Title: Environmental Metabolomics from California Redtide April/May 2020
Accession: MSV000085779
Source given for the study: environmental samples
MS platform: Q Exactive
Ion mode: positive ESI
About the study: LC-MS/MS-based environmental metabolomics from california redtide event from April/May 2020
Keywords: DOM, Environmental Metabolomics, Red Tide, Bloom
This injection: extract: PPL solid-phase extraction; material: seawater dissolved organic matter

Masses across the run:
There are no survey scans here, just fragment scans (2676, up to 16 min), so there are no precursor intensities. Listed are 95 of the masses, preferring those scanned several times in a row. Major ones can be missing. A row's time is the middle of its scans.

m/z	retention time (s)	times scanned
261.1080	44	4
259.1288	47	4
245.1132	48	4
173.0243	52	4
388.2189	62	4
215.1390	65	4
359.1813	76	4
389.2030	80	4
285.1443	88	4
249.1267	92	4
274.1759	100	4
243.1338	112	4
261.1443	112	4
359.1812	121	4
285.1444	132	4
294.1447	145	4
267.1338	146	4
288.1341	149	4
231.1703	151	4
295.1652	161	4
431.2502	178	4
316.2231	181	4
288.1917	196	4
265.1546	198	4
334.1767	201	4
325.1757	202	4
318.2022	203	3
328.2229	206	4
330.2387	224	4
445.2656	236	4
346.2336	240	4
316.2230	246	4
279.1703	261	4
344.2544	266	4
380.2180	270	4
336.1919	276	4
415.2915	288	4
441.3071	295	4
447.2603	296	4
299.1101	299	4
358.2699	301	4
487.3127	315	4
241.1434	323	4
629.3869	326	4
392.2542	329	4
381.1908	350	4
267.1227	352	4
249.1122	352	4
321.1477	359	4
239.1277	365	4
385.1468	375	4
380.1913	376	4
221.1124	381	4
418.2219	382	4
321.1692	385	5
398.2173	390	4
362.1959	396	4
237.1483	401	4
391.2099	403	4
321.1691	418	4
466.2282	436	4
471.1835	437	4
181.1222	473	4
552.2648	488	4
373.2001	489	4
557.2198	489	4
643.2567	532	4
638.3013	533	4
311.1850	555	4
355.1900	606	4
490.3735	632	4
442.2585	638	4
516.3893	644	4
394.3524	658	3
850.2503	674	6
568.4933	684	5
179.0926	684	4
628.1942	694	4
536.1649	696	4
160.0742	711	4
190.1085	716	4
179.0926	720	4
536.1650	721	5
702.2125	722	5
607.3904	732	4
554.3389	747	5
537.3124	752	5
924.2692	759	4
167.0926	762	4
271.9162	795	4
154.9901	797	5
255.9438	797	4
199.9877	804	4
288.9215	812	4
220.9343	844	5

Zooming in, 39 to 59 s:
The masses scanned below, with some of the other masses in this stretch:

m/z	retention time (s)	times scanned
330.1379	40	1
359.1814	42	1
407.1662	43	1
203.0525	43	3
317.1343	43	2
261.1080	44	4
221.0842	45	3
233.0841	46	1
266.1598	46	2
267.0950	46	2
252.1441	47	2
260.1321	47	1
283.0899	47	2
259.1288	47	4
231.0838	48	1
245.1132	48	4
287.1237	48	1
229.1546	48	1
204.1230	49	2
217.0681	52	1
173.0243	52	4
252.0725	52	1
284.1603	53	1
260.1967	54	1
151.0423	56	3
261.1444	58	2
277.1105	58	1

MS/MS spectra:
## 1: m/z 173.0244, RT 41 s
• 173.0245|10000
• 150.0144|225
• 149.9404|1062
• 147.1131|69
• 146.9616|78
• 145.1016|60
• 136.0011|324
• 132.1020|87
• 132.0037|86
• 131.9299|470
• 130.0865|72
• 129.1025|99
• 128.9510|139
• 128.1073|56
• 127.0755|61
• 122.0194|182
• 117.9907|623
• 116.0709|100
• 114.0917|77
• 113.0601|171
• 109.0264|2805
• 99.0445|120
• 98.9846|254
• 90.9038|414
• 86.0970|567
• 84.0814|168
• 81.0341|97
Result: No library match. No formula scored well.

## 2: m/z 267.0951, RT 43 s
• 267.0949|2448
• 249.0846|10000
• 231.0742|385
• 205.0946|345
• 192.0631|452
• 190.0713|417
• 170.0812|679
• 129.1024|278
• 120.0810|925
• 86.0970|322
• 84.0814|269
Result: Tentative composition C10H16N2NaO5+. Confidence 0.53.
Peak assignments: 120.0810 C8H10N+ (loss of C2H6NNaO5); 170.0812 C8H12NO3+ (loss of C2H4NNaO2); 190.0713 C7H12NO5+ (loss of C3H4NNa); 192.0631 C8H11NNaO3+ (loss of C2H5NO2); 249.0846 C10H14N2NaO4+ (loss of H2O); 267.0949 C10H16N2NaO5+ (precursor)
Ranked candidates for C10H16N2O5 [M+Na]+: Palythine, COC1=C(NCC(=O)O)CC(O)(CO)CC1=N (0.16); not listed (0.84)

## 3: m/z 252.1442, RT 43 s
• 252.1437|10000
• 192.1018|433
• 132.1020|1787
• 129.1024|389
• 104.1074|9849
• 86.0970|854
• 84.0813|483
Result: Likely formula C10H22NO6 ([M]+, ion C10H22NO6+). Confidence 0.79.
Peak assignments: 84.0813 C5H10N+ (loss of C5H12O6); 86.0970 C5H12N+ (loss of C5H10O6); 104.1074 C5H14NO+ (loss of C5H8O5); 132.1020 C6H14NO2+ (loss of C4H8O4); 252.1437 C10H22NO6+ (precursor)
Ranked candidates for C10H22NO6 [M]+: C[N+](C)(C)CCOC(=O)C(O)C(O)C(O)CO (in silico) (0.20); not listed (0.80)

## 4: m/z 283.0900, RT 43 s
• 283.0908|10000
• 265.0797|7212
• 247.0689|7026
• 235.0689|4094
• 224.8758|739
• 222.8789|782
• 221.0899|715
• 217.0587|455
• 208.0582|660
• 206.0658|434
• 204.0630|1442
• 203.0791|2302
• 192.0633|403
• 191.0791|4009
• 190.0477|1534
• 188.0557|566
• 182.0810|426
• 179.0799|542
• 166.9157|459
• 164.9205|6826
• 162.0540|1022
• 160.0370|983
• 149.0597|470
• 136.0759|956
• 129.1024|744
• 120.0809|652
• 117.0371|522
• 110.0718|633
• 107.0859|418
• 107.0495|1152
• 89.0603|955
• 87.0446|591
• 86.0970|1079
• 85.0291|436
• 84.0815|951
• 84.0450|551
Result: Tentative composition C10H16N2NaO6+. This ion alone may not settle the call. Confidence 0.73.
Peak assignments: 84.0450 C4H6NO+ (loss of C6H10NNaO5); 84.0815 C5H10N+ (loss of C5H6NNaO6); 85.0291 C4H5O2+ (loss of C6H11N2NaO4); 86.0970 C5H12N+ (loss of C5H4NNaO6); 87.0446 C4H7O2+ (loss of C6H9N2NaO4); 89.0603 C4H9O2+ (loss of C6H7N2NaO4); 107.0495 C7H7O+ (loss of C3H9N2NaO5); 107.0859 C8H11+ (loss of C2H5N2NaO6); 120.0809 C8H10N+ (loss of C2H6NNaO6); 129.1024 C6H13N2O+ (loss of C4H3NaO5); 136.0759 C8H10NO+ (loss of C2H6NNaO5); 149.0597 C9H9O2+; 160.0370 C7H7NNaO2+ (loss of C3H9NO4); 179.0799 C7H12N2NaO2+ (loss of C3H4O4); 182.0810 C9H12NO3+ (loss of CH4NNaO3); 188.0557 C7H10NO5+ (loss of C3H6NNaO); 190.0477 C8H9NNaO3+ (loss of C2H7NO3); 191.0791 C8H12N2NaO2+ (loss of C2H4O4); 192.0633 C8H11NNaO3+ (loss of C2H5NO3); 203.0791 C9H12N2NaO2+ (loss of CH4O4); 204.0630 C9H11NNaO3+ (loss of CH5NO3); 208.0582 C8H11NNaO4+ (loss of C2H5NO2); 221.0899 C9H14N2NaO3+ (loss of CH2O3); 235.0689 C9H12N2NaO4+ (loss of CH4O2); 265.0797 C10H14N2NaO5+ (loss of H2O); 283.0908 C10H16N2NaO6+ (precursor)

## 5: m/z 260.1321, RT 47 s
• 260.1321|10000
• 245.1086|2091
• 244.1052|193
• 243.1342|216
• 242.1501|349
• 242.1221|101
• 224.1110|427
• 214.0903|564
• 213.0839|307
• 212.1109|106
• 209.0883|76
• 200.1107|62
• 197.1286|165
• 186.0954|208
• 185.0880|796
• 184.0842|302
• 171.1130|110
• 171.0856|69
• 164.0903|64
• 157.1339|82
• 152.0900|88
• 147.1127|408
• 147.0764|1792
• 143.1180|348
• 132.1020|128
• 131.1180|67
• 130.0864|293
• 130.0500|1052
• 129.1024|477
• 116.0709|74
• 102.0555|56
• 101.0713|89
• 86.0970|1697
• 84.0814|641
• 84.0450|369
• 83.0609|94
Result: Likely formula C11H18N2O5 ([M+H]+, ion C11H19N2O5+). The selected precursor is its M+1 isotope peak. Confidence 0.93.

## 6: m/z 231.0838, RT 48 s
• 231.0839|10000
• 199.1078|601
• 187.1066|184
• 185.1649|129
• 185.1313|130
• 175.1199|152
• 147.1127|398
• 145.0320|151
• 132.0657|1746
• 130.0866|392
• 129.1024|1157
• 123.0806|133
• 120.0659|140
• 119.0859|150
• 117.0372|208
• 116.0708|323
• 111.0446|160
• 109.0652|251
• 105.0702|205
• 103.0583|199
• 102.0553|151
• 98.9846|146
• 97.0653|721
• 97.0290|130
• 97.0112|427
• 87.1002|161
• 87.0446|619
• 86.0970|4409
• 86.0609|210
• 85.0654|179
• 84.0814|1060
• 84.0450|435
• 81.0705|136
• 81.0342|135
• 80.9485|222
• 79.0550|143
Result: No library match. No formula scored well. Fragments with one fitting formula: 87.0446 C4H7O2+.

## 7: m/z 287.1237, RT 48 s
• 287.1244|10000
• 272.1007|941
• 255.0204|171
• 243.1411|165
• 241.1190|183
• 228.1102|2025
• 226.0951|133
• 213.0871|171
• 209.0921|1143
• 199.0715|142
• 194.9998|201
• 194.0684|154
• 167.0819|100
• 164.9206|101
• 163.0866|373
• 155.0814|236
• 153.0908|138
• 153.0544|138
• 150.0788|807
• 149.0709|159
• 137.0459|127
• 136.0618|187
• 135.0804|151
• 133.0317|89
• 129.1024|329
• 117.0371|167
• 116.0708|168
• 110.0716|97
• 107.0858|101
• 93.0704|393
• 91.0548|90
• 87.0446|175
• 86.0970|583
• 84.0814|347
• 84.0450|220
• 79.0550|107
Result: Likely formula C12H18N2O6 ([M+H]+, ion C12H19N2O6+). Confidence 0.97.
Peak assignments: 79.0550 C6H7+; 84.0450 C4H6NO+; 84.0814 C5H10N+; 86.0970 C5H12N+; 87.0446 C4H7O2+; 91.0548 C7H7+ (loss of C5H12N2O6); 93.0704 C7H9+ (loss of C5H10N2O6); 107.0858 C8H11+ (loss of C4H8N2O6); 116.0708 C5H10NO2+ (loss of C7H9NO4); 129.1024 C6H13N2O+ (loss of C6H6O5); 135.0804 C9H11O+ (loss of C3H8N2O5); 149.0709 C8H9N2O+ (loss of C4H10O5); 150.0788 C8H10N2O+•; 153.0544 C8H9O3+ (loss of C4H10N2O3); 153.0908 C9H13O2+ (loss of C3H6N2O4); 155.0814 C7H11N2O2+ (loss of C5H8O4); 163.0866 C9H11N2O+ (loss of C3H8O5); 167.0819 C8H11N2O2+ (loss of C4H8O4); 199.0715 C8H11N2O4+ (loss of C4H8O2); 209.0921 C10H13N2O3+ (loss of C2H6O3); 213.0871 C9H13N2O4+ (loss of C3H6O2); 228.1102 C10H16N2O4+•; 241.1190 C11H17N2O4+ (loss of CH2O2); 272.1007 C11H16N2O6+•; 287.1244 C12H19N2O6+ (precursor)

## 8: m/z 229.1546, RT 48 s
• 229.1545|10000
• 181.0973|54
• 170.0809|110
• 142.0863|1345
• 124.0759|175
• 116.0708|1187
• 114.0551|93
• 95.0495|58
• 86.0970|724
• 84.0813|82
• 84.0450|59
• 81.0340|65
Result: Tentatively CCCNC(C)C(=O)N1CCCC1C(=O)O or a related isomer (C11H20N2O3, [M+H]+). Confidence 0.52. Likely class: Carboxylic acids and derivatives.
Peak assignments: 81.0340 C5H5O+ (loss of C6H16N2O2); 84.0450 C4H6NO+ (loss of C7H15NO2); 84.0813 C5H10N+ (loss of C6H11NO3); 86.0970 C5H12N+ (loss of C6H9NO3); 95.0495 C6H7O+ (loss of C5H14N2O2); 114.0551 C5H8NO2+ (loss of C6H13NO); 116.0708 C5H10NO2+ (loss of C6H11NO); 124.0759 C7H10NO+ (loss of C4H11NO2); 142.0863 C7H12NO2+ (loss of C4H9NO); 170.0809 C8H12NO3+ (loss of C3H9N); 229.1545 C11H21N2O3+ (precursor)

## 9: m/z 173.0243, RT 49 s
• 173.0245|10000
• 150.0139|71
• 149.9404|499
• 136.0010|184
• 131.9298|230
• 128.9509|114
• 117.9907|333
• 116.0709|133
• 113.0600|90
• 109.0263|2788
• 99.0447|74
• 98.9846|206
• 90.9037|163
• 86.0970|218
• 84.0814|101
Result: Tentative composition C5H10NaO3S+. Confidence 0.53.
Peak assignments: 109.0263 C4H6NaO2+ (loss of CH4OS); 173.0245 C5H10NaO3S+ (precursor)

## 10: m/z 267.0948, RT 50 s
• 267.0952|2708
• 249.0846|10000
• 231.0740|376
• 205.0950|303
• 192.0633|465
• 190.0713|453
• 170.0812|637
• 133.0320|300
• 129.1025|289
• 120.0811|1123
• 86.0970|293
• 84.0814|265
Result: Tentative composition C10H16N2NaO5+. Confidence 0.53.
Peak assignments: 120.0811 C8H10N+ (loss of C2H6NNaO5); 170.0812 C8H12NO3+ (loss of C2H4NNaO2); 190.0713 C7H12NO5+ (loss of C3H4NNa); 192.0633 C8H11NNaO3+ (loss of C2H5NO2); 249.0846 C10H14N2NaO4+ (loss of H2O); 267.0952 C10H16N2NaO5+ (precursor)
Ranked candidates for C10H16N2O5 [M+Na]+: Palythine, COC1=C(NCC(=O)O)CC(O)(CO)CC1=N (0.16); not listed (0.84)

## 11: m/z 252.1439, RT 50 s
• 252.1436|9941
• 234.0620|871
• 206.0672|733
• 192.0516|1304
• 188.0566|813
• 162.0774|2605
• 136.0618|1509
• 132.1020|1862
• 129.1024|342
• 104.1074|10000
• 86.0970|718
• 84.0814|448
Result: Likely formula C10H22NO6 ([M]+, ion C10H22NO6+). A better scan would help confirm this. Confidence 0.74.
Peak assignments: 84.0814 C5H10N+ (loss of C5H12O6); 86.0970 C5H12N+ (loss of C5H10O6); 104.1074 C5H14NO+ (loss of C5H8O5); 132.1020 C6H14NO2+ (loss of C4H8O4); 252.1436 C10H22NO6+ (precursor)
Ranked candidates for C10H22NO6 [M]+: C[N+](C)(C)CCOC(=O)C(O)C(O)C(O)CO (in silico) (0.14); not listed (0.86)

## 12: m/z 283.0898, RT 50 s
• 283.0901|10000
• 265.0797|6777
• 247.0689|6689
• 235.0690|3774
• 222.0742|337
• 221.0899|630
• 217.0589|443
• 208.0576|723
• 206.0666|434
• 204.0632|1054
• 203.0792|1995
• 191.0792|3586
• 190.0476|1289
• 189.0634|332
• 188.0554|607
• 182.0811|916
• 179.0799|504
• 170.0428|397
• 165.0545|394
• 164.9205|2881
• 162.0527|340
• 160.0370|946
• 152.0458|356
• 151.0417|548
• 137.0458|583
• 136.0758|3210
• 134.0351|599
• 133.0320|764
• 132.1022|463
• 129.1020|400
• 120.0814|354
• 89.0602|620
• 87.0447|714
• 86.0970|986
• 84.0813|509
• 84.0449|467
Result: Likely formula C10H16N2O6 ([M+Na]+, ion C10H16N2NaO6+). Confidence 0.92. Likely class: Carboxylic acids and derivatives. This ion alone may not settle the call.
Peak assignments: 84.0449 C4H6NO+ (loss of C6H10NNaO5); 84.0813 C5H10N+ (loss of C5H6NNaO6); 86.0970 C5H12N+ (loss of C5H4NNaO6); 87.0447 C4H7O2+ (loss of C6H9N2NaO4); 89.0602 C4H9O2+ (loss of C6H7N2NaO4); 120.0814 C8H10N+ (loss of C2H6NNaO6); 129.1020 C6H13N2O+ (loss of C4H3NaO5); 132.1022 C6H14NO2+ (loss of C4H2NNaO4); 136.0758 C8H10NO+ (loss of C2H6NNaO5); 160.0370 C7H7NNaO2+ (loss of C3H9NO4); 162.0527 C7H9NNaO2+ (loss of C3H7NO4); 165.0545 C9H9O3+; 170.0428 C5H9NNaO4+ (loss of C5H7NO2); 179.0799 C7H12N2NaO2+ (loss of C3H4O4); 182.0811 C9H12NO3+ (loss of CH4NNaO3); 188.0554 C7H10NO5+ (loss of C3H6NNaO); 189.0634 C8H10N2NaO2+ (loss of C2H6O4); 190.0476 C8H9NNaO3+ (loss of C2H7NO3); 191.0792 C8H12N2NaO2+ (loss of C2H4O4); 203.0792 C9H12N2NaO2+ (loss of CH4O4); 204.0632 C9H11NNaO3+ (loss of CH5NO3); 206.0666 C7H12NO6+ (loss of C3H4NNa); 208.0576 C8H11NNaO4+ (loss of C2H5NO2); 221.0899 C9H14N2NaO3+ (loss of CH2O3); 222.0742 C9H13NNaO4+ (loss of CH3NO2); 235.0690 C9H12N2NaO4+ (loss of CH4O2); 265.0797 C10H14N2NaO5+ (loss of H2O); 283.0901 C10H16N2NaO6+ (precursor)

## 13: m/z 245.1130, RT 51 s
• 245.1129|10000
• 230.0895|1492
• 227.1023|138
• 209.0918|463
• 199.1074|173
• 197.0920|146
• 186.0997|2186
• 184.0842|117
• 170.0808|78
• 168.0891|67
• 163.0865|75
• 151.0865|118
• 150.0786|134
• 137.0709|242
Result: Composition C10H17N2O5+; not identified further. Confidence 1.00.
Peak assignments: 137.0709 C7H9N2O+ (loss of C3H8O4); 151.0865 C8H11N2O+ (loss of C2H6O4); 197.0920 C9H13N2O3+ (loss of CH4O2); 199.1074 C9H15N2O3+ (loss of CH2O2); 209.0918 C10H13N2O3+ (loss of 2 H2O); 227.1023 C10H15N2O4+ (loss of H2O); 230.0895 C9H14N2O5+•; 245.1129 C10H17N2O5+ (precursor)

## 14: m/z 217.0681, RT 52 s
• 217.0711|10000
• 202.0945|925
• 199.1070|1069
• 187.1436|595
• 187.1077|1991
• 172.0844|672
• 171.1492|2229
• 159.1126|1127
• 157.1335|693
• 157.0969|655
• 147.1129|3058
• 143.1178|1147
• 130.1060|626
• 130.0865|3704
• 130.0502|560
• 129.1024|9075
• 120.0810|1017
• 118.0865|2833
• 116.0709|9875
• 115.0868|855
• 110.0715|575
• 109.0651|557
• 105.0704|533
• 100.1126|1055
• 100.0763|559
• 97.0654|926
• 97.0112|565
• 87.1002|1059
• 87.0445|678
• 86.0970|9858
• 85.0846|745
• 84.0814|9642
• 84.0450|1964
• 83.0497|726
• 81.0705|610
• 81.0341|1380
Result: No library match. No formula scored well. Fragments with one fitting formula: 110.0715 C5H8N3+, 105.0704 C8H9+, 87.0445 C4H7O2+, 81.0341 C5H5O+.

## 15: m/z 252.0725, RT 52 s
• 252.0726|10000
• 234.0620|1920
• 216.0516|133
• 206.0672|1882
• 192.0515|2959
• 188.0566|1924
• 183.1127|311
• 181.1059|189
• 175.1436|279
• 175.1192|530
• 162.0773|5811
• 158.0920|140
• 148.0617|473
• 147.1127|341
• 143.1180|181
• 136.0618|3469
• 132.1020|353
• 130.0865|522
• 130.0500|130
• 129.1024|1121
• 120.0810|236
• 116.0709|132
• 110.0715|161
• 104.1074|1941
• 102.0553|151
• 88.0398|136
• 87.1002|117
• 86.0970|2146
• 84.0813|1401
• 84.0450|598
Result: Tentatively 2-(9H-purin-6-ylamino)butanedioic acid, O=C(O)CC(Nc1ncnc2[nH]cnc12)C(=O)O (C9H9N5O4, [M+H]+). Confidence 0.50. Likely class: Carboxylic acids and derivatives.
Peak assignments: 84.0450 C4H6NO+ (loss of C5H4N4O3); 136.0618 C5H6N5+ (loss of C4H4O4); 148.0617 C6H6N5+ (loss of C3H4O4); 162.0773 C7H8N5+ (loss of C2H2O4); 188.0566 C8H6N5O+ (loss of CH2O2 + H2O); 192.0515 C7H6N5O2+ (loss of C2H4O2); 206.0672 C8H8N5O2+ (loss of CH2O2); 234.0620 C9H8N5O3+ (loss of H2O); 252.0726 C9H10N5O4+ (precursor)
Ranked candidates for C9H9N5O4 [M+H]+: 2-(9H-purin-6-ylamino)butanedioic acid, O=C(O)CC(Nc1ncnc2[nH]cnc12)C(=O)O (0.50); O=C(O)CC(N=c1ncnc2[nH][nH]cc1-2)C(=O)O (in silico) (0.04); not listed (0.46)

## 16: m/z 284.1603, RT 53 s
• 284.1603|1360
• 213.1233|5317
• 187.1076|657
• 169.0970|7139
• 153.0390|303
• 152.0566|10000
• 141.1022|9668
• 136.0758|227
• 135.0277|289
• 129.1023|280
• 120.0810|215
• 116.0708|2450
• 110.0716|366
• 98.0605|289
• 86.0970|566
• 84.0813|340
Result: Likely formula C13H21N3O4 ([M+H]+, ion C13H22N3O4+). Confidence 0.99.
Peak assignments: 86.0970 C5H12N+ (loss of C8H10N2O4); 116.0708 C5H10NO2+ (loss of C8H12N2O2); 141.1022 C7H13N2O+ (loss of C6H9NO3); 169.0970 C8H13N2O2+ (loss of C5H9NO2); 187.1076 C8H15N2O3+ (loss of C5H7NO); 213.1233 C10H17N2O3+ (loss of C3H5NO); 284.1603 C13H22N3O4+ (precursor)
Ranked candidates for C13H21N3O4 [M+H]+: Ala-Pro-Pro, CC(N)C(=O)N1CCCC1C(=O)N1CCCC1C(=O)O (0.34); Pro-Ala-Pro, CC(NC(=O)C1CCCN1)C(=O)N1CCCC1C(=O)O (0.06); not listed (0.60)

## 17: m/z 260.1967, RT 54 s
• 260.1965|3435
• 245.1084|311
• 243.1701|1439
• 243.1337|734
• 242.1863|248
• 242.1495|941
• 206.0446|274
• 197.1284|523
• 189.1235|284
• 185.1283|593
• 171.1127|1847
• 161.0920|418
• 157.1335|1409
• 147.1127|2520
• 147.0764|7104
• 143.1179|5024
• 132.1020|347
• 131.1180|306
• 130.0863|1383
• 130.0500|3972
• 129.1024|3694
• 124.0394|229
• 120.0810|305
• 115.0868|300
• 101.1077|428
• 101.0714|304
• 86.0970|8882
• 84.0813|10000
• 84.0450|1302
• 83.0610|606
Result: Level 3: C12H25N3O3 | [M+H]+ | Lysyl-Isoleucine or isomer | CCC(C)C(NC(=O)C(N)CCCCN)C(=O)O Alternative with the same formula: isoleucyl-lysine (CCC(C)C(N)C(=O)NC(CCCCN)C(=O)O). Class: Carboxylic acids and derivatives.
Peak assignments: 84.0450 C4H6NO+ (loss of C8H20N2O2); 84.0813 C5H10N+ (loss of C7H16N2O3); 86.0970 C5H12N+ (loss of C7H14N2O3); 101.0714 C4H9N2O+ (loss of C8H17NO2); 101.1077 C5H13N2+ (loss of C7H13NO3); 124.0394 C6H6NO2+; 129.1024 C6H13N2O+ (loss of C6H13NO2); 130.0500 C5H8NO3+ (loss of C7H18N2); 130.0863 C6H12NO2+ (loss of C6H14N2O); 132.1020 C6H14NO2+ (loss of C6H12N2O); 143.1179 C7H15N2O+ (loss of C5H11NO2); 147.0764 C5H11N2O3+ (loss of C7H15N); 147.1127 C6H15N2O2+ (loss of C6H11NO); 171.1127 C8H15N2O2+ (loss of C4H11NO); 242.1863 C12H24N3O2+ (loss of H2O); 243.1701 C12H23N2O3+ (loss of NH3); 260.1965 C12H26N3O3+ (precursor)

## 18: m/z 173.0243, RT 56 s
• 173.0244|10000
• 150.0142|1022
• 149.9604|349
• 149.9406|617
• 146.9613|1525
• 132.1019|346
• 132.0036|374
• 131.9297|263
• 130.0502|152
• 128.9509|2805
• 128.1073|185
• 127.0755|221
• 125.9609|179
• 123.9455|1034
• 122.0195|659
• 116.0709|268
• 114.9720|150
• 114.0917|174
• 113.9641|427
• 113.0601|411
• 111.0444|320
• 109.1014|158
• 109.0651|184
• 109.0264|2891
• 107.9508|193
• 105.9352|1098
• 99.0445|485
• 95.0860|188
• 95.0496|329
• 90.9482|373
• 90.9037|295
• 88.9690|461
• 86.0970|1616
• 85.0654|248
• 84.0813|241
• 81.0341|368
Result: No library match. No formula scored well. Fragments with one fitting formula: 111.0444 C6H7O2+, 99.0445 C5H7O2+, 95.0496 C6H7O+.

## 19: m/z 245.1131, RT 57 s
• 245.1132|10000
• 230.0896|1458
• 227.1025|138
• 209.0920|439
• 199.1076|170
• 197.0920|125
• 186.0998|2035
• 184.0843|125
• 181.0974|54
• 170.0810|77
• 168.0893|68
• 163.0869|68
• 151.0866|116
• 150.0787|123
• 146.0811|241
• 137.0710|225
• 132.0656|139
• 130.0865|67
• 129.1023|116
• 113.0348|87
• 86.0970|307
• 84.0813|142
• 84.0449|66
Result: Likely Palythine, COC1=C(NCC(=O)O)CC(O)(CO)CC1=N (C10H16N2O5, [M+H]+). Confidence 0.78. Likely class: Carboxylic acids and derivatives.
Peak assignments: 84.0813 C5H10N+ (loss of C5H7NO5); 86.0970 C5H12N+ (loss of C5H5NO5); 113.0348 C4H5N2O2+ (loss of C6H12O3); 129.1023 C6H13N2O+ (loss of C4H4O4); 132.0656 C5H10NO3+ (loss of C5H7NO2); 137.0710 C7H9N2O+ (loss of C3H8O4); 146.0811 C6H12NO3+ (loss of C4H5NO2); 151.0866 C8H11N2O+ (loss of C2H6O4); 197.0920 C9H13N2O3+ (loss of CH4O2); 199.1076 C9H15N2O3+ (loss of CH2O2); 209.0920 C10H13N2O3+ (loss of 2 H2O); 227.1025 C10H15N2O4+ (loss of H2O); 230.0896 C9H14N2O5+•; 245.1132 C10H17N2O5+ (precursor)
Ranked candidates for C10H16N2O5 [M+H]+: Palythine, COC1=C(NCC(=O)O)CC(O)(CO)CC1=N (0.78); not listed (0.22)

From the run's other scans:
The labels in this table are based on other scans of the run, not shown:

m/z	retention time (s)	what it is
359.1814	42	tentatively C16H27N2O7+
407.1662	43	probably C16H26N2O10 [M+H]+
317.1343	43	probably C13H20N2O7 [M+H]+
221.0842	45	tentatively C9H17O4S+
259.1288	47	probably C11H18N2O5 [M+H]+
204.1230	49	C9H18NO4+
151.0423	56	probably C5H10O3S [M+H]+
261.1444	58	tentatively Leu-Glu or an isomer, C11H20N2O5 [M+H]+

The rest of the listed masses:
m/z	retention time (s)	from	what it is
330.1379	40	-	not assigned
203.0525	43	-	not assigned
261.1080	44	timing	probably [M+H]+ of the molecule that gives 283.0899 (C10H16N2O6)
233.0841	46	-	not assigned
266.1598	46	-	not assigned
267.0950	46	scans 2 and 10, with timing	probably [M+Na]+ of the molecule that gives 245.1132 (likely Palythine)
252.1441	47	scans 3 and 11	probably C10H22NO6 [M]+
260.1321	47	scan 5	perhaps an isotope peak of C11H19N2O5+
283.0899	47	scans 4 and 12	probably C10H16N2O6 [M+Na]+
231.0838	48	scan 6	not assigned
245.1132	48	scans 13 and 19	likely Palythine, C10H16N2O5 [M+H]+
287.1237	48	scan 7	probably C12H18N2O6 [M+H]+
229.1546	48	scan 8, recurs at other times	tentatively CCCNC(C)C(=O)N1CCCC1C(=O)O or an isomer, C11H20N2O3 [M+H]+ (perhaps background, or a peak's tail)
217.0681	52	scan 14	not assigned
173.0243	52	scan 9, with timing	probably [M+Na]+ of the molecule that gives 151.0423 (C5H10O3S)
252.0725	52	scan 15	tentatively 2-(9H-purin-6-ylamino)butanedioic acid, C9H9N5O4 [M+H]+
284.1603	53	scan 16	probably C13H21N3O4 [M+H]+
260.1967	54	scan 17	tentatively Lysyl-Isoleucine or an isomer, C12H25N3O3 [M+H]+
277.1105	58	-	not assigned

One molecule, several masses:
- At 47 s, 2 masses probably come from one molecule, C10H16N2O6: 283.0899 [M+Na]+ and 261.1080 [M+H]+.
- At 48 s, 2 masses probably come from one molecule, likely Palythine (C10H16N2O5): 245.1132 [M+H]+ and 267.0950 [M+Na]+.
- At 56 s, 2 masses probably come from one molecule, C5H10O3S: 151.0423 [M+H]+ and 173.0243 [M+Na]+.